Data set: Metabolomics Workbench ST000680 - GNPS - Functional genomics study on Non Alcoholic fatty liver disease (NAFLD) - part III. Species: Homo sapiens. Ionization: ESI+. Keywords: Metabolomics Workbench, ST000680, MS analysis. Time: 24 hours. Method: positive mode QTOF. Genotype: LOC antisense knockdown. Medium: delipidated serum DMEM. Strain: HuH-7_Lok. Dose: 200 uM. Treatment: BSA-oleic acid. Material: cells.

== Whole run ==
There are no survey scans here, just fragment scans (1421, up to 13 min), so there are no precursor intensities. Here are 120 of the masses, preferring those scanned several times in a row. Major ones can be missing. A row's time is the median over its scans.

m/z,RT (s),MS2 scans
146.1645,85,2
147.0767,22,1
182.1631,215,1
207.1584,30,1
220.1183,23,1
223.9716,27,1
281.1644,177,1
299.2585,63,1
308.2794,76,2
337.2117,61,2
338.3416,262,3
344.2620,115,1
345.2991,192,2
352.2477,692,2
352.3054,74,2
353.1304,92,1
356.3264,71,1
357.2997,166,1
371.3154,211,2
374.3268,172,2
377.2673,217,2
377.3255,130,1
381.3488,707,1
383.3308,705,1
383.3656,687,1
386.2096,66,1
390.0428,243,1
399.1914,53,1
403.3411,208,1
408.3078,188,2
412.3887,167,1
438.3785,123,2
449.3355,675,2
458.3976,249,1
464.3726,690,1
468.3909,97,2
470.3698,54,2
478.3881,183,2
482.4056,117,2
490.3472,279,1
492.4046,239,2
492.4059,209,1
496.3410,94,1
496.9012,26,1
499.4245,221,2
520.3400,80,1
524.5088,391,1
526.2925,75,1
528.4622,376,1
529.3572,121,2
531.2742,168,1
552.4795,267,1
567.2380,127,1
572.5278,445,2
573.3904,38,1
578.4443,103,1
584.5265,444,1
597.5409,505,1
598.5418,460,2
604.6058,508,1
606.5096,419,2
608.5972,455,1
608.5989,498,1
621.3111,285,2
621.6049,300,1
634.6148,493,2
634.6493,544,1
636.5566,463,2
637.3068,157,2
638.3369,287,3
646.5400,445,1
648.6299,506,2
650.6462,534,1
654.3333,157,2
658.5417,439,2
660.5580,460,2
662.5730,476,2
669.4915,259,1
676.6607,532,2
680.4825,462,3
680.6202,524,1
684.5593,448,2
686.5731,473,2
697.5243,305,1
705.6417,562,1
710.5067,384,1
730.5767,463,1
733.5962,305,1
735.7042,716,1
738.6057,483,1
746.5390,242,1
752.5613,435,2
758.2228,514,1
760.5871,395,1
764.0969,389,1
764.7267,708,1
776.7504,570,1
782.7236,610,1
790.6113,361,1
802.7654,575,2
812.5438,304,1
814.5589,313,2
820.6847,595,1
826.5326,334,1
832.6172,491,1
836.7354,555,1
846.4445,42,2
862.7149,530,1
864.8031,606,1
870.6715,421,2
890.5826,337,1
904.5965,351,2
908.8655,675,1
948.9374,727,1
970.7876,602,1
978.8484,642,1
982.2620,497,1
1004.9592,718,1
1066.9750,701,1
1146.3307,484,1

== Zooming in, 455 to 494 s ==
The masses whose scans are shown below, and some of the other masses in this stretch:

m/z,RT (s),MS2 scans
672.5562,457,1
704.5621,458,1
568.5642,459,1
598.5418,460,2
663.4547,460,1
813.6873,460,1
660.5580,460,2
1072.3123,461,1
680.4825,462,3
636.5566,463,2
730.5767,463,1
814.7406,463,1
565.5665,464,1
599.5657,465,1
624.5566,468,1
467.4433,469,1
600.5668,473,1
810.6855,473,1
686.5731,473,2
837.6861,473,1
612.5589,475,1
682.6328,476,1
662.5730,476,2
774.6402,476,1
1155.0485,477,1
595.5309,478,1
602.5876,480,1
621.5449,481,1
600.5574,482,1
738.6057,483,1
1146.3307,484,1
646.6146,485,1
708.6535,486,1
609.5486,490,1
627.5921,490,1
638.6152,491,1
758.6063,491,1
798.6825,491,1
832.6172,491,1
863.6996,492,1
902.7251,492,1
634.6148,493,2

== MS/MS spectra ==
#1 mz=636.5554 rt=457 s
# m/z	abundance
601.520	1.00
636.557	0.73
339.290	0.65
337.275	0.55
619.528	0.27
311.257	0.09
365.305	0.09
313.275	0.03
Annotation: Fragments are those of a diacylglycerol. Mass fits DG 18:1_18:2, C39H70O5, as [M+NH4]+.
Assigned peaks: 636.557: C39H74NO5+ precursor; 619.528: C39H71O5+ (loss of NH3); 601.520: C39H69O4+ (loss of H2O + NH3); 365.305: C23H41O3+; 339.290: C21H39O3+; 337.275: C21H37O3+; 311.257: C19H35O3+

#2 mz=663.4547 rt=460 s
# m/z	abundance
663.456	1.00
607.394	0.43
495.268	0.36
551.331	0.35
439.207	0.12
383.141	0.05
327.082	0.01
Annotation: Tris(2,4-di-tert-butylphenyl)phosphate, C42H63O4P, [M+H]+, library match (level 2). SMILES CC(C)(C)c1ccc(OP(=O)(Oc2ccc(C(C)(C)C)cc2C(C)(C)C)Oc2ccc(C(C)(C)C)cc2C(C)(C)C)c(C(C)(C)C)c1. Belongs to Organic acids and derivatives > Organic phosphoric acids and derivatives.
Assigned peaks: 663.456: C42H64O4P+ precursor; 607.394: C38H56O4P+ (loss of C4H8); 551.331: C34H48O4P+; 495.268: C30H40O4P+; 383.141: C22H24O4P+

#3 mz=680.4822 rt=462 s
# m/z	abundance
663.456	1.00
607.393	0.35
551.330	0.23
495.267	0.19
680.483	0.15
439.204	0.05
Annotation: Comes out with scan 2, and together they fit one molecule, C42H63O4P, as [M+H]+ there and [M+NH4]+ here. [M+NH4]+ of C42H63O4P, probably Tris(2,4-di-tert-butylphenyl)phosphate, CC(C)(C)c1ccc(OP(=O)(Oc2ccc(C(C)(C)C)cc2C(C)(C)C)Oc2ccc(C(C)(C)C)cc2C(C)(C)C)c(C(C)(C)C)c1. (p = 0.73). Likely class: Organic phosphoric acids and derivatives.
Assigned peaks: 680.483: C42H67NO4P+ precursor; 663.456: C42H64O4P+ (loss of NH3); 607.393: C38H56O4P+ (loss of C4H11N); 551.330: C34H48O4P+; 495.267: C30H40O4P+; 439.204: C26H32O4P+
Candidates for C42H63O4P [M+NH4]+, with the chance of each: Tris(2,4-di-tert-butylphenyl)phosphate, CC(C)(C)c1ccc(OP(=O)(Oc2ccc(C(C)(C)C)cc2C(C)(C)C)Oc2ccc(C(C)(C)C)cc2C(C)(C)C)c(C(C)(C)C)c1 0.73; tris(3,5-ditert-butylphenyl) phosphate, CC(C)(C)c1cc(OP(=O)(Oc2cc(C(C)(C)C)cc(C(C)(C)C)c2)Oc2cc(C(C)(C)C)cc(C(C)(C)C)c2)cc(C(C)(C)C)c1 0.04; something else 0.23

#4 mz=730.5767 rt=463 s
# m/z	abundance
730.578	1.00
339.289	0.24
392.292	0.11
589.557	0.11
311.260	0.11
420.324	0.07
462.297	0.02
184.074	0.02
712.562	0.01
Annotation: Ion formula C41H81NO7P+; adduct and structure open. (p = 1.00). Likely class: Glycerophospholipids.
Assigned peaks: 730.578: C41H81NO7P+ precursor; 712.562: C41H79NO6P+ (loss of H2O); 589.557: C39H73O3+; 462.297: C23H45NO6P+; 420.324: C22H47NO4P+; 339.289: C21H39O3+; 311.260: C22H33N+•; 184.074: C5H15NO4P+

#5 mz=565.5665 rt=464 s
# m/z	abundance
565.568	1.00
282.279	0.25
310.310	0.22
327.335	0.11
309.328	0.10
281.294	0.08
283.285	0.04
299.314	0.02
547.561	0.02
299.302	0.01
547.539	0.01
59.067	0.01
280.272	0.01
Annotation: [M+H]+ of C36H72N2O2; probably N-[2-(hexadecanoylamino)ethyl]octadecanamide, CCCCCCCCCCCCCCCCCC(=O)NCCNC(=O)CCCCCCCCCCCCCCC or a near isomer. (p = 0.73). Likely class: Fatty Acyls.
Assigned peaks: 565.568: C36H73N2O2+ precursor; 327.335: C20H43N2O+; 310.310: C20H40NO+; 309.328: C20H41N2+; 282.279: C18H36NO+; 281.294: C18H37N2+

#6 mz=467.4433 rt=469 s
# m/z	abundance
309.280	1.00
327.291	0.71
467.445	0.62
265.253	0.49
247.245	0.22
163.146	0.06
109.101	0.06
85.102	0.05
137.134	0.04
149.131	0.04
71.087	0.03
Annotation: Best ion formula, uncertain: C30H59O3+. (p = 0.76). Likely class: Fatty Acyls.
Assigned peaks: 467.445: C30H59O3+ precursor; 327.291: C20H39O3+; 309.280: C20H37O2+; 265.253: C18H33O+; 109.101: C8H13+; 85.102: C6H13+

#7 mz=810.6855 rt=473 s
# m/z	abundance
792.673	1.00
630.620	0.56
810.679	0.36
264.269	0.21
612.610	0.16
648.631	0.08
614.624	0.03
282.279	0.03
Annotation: A weak lead: HexCer 42:2;O2, C48H91NO8, [M+H]+. (p = 0.55).
Assigned peaks: 810.679: C48H92NO8+ precursor; 792.673: C48H90NO7+ (loss of H2O); 648.631: C42H82NO3+; 630.620: C42H80NO2+; 612.610: C42H78NO+; 264.269: C18H34N+

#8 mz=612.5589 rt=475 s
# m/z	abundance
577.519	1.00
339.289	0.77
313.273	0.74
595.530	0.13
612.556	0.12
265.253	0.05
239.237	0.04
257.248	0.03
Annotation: Fragments are those of a diacylglycerol. Mass fits DG 16:0_18:1, C37H70O5, as [M+NH4]+.
Assigned peaks: 612.556: C37H74NO5+ precursor; 595.530: C37H71O5+ (loss of NH3); 577.519: C37H69O4+ (loss of H2O + NH3); 339.289: C21H39O3+; 313.273: C19H37O3+; 265.253: C18H33O+; 239.237: C16H31O+

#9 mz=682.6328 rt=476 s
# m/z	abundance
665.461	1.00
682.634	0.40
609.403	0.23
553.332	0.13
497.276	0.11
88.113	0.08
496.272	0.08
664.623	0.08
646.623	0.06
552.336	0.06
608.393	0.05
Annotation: Best ion formula, uncertain: C42H84NO5+. Much of the strong signal is not assigned to this ion.

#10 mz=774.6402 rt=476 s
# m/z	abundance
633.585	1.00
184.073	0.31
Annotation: Probably PC O-36:1, C44H88NO7P, as [M+H]+. A better scan would help confirm this. (p = 0.87).
Assigned peaks: 633.585: C41H77O4+; 184.073: C5H15NO4P+

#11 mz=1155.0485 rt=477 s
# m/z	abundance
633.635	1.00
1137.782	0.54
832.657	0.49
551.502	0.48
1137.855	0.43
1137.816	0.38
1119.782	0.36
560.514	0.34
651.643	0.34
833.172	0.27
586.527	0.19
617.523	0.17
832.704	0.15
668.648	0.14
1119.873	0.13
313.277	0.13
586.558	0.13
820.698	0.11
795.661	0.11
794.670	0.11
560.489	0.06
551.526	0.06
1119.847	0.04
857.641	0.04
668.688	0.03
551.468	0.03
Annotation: Ion formula C70H140NO10+; adduct and structure open. This ion alone may not settle the call. Much of the strong signal is not assigned to this ion.

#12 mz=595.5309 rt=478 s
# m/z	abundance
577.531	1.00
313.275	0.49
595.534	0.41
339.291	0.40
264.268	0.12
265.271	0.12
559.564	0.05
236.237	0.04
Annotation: Appears at about the same time as scan 8, and the two masses fit one molecule, C37H70O5, as [M+NH4]+ there and [M+H]+ here. That would make the ion C37H71O5+.

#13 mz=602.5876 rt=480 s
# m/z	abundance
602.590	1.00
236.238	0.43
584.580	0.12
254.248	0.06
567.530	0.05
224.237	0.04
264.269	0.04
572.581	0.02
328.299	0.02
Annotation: A weak lead: Cer 40:2;O2, C40H77NO3, [M+H-H2O]+. (p = 0.54).
Assigned peaks: 602.590: C40H76NO2+ precursor; 264.269: C18H34N+; 254.248: C16H32NO+; 236.238: C16H30N+; 224.237: C15H30N+

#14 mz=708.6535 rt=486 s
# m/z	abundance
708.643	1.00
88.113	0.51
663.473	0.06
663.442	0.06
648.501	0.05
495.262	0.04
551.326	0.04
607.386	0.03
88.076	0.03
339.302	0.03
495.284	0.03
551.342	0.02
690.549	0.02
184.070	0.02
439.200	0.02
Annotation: Low-mass fragments fit 88.113 C5H14N+, 88.076 C4H10NO+. No formula scored well. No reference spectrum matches.

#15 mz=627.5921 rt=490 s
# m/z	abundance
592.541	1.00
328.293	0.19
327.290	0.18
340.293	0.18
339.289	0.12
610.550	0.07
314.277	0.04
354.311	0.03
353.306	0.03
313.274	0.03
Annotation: Candidate ion formulas, none certain: C39H79O5+, score 0.54. Top candidate: [M+H]+ of C39H78O5. Assuming C39H79O5+: assigned ions: 339.289 C21H39O3+, 327.290 C20H39O3+. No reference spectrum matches.

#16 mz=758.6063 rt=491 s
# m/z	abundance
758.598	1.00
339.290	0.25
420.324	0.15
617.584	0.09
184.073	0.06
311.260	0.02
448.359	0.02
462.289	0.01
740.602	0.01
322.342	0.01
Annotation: Mass differences fit C2H8NO4P to 617.584. No formula scored well. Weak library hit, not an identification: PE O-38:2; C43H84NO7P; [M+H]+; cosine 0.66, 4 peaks.

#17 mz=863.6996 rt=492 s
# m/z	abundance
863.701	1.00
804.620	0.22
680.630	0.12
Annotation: Likely formula C49H97N2O6P ([M+Na]+, ion C49H97N2NaO6P+). (p = 0.96). Likely class: Sphingolipids.
Assigned peaks: 863.701: C49H97N2NaO6P+ precursor; 804.620: C46H88NNaO6P+ (loss of C3H9N)

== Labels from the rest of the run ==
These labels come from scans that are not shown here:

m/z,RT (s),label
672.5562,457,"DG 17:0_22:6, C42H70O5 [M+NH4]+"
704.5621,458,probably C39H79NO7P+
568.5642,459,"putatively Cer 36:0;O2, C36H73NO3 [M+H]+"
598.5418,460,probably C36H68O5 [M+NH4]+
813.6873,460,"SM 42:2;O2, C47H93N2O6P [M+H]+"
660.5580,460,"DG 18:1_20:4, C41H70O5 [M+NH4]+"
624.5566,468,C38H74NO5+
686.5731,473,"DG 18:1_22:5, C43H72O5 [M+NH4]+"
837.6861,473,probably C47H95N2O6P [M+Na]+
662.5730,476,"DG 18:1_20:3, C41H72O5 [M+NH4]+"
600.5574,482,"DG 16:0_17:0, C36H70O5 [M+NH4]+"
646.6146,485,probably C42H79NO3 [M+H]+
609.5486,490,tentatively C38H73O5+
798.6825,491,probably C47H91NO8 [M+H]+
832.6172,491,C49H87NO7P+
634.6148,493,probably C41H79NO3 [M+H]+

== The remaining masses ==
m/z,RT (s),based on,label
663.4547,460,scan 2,"putatively Tris(2,4-di-tert-butylphenyl)phosphate, C42H63O4P [M+H]+, usually a lab contaminant"
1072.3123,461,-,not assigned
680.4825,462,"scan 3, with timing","probably [M+NH4]+ of the molecule that gives 663.4547 (putatively Tris(2,4-di-tert-butylphenyl)phosphate), usually a lab contaminant"
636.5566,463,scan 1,"DG 18:1_18:2, C39H70O5 [M+NH4]+"
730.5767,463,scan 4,C41H81NO7P+
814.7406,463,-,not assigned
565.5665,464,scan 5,"likely N-[2-(hexadecanoylamino)ethyl]octadecanamide or an isomer, C36H72N2O2 [M+H]+, usually a lab contaminant"
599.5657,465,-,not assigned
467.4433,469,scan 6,tentatively C30H59O3+
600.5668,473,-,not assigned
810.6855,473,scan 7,"tentatively HexCer 42:2;O2, C48H91NO8 [M+H]+"
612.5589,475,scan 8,"DG 16:0_18:1, C37H70O5 [M+NH4]+"
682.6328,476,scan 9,tentatively C42H84NO5+ (the spectrum may be mixed)
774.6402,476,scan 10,"likely PC O-36:1, C44H88NO7P [M+H]+"
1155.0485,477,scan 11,probably C70H140NO10+ (the spectrum may be mixed)
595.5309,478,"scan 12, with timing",probably [M+H]+ of the molecule that gives 612.5589 (DG 16:0_18:1)
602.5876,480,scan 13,"tentatively Cer 40:2;O2, C40H77NO3 [M+H-H2O]+"
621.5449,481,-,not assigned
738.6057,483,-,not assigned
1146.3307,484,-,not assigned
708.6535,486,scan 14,not assigned
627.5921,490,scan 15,not assigned
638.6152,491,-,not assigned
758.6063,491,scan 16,not assigned
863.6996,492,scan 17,probably C49H97N2O6P [M+Na]+
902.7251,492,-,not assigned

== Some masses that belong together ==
- At 460 s, 2 masses probably come from one molecule, putatively Tris(2,4-di-tert-butylphenyl)phosphate (C42H63O4P), usually a lab contaminant: 663.4547 [M+H]+ and 680.4825 [M+NH4]+.
- At 475 s, 2 masses probably come from one molecule, DG 16:0_18:1 (C37H70O5): 612.5589 [M+NH4]+ and 595.5309 [M+H]+.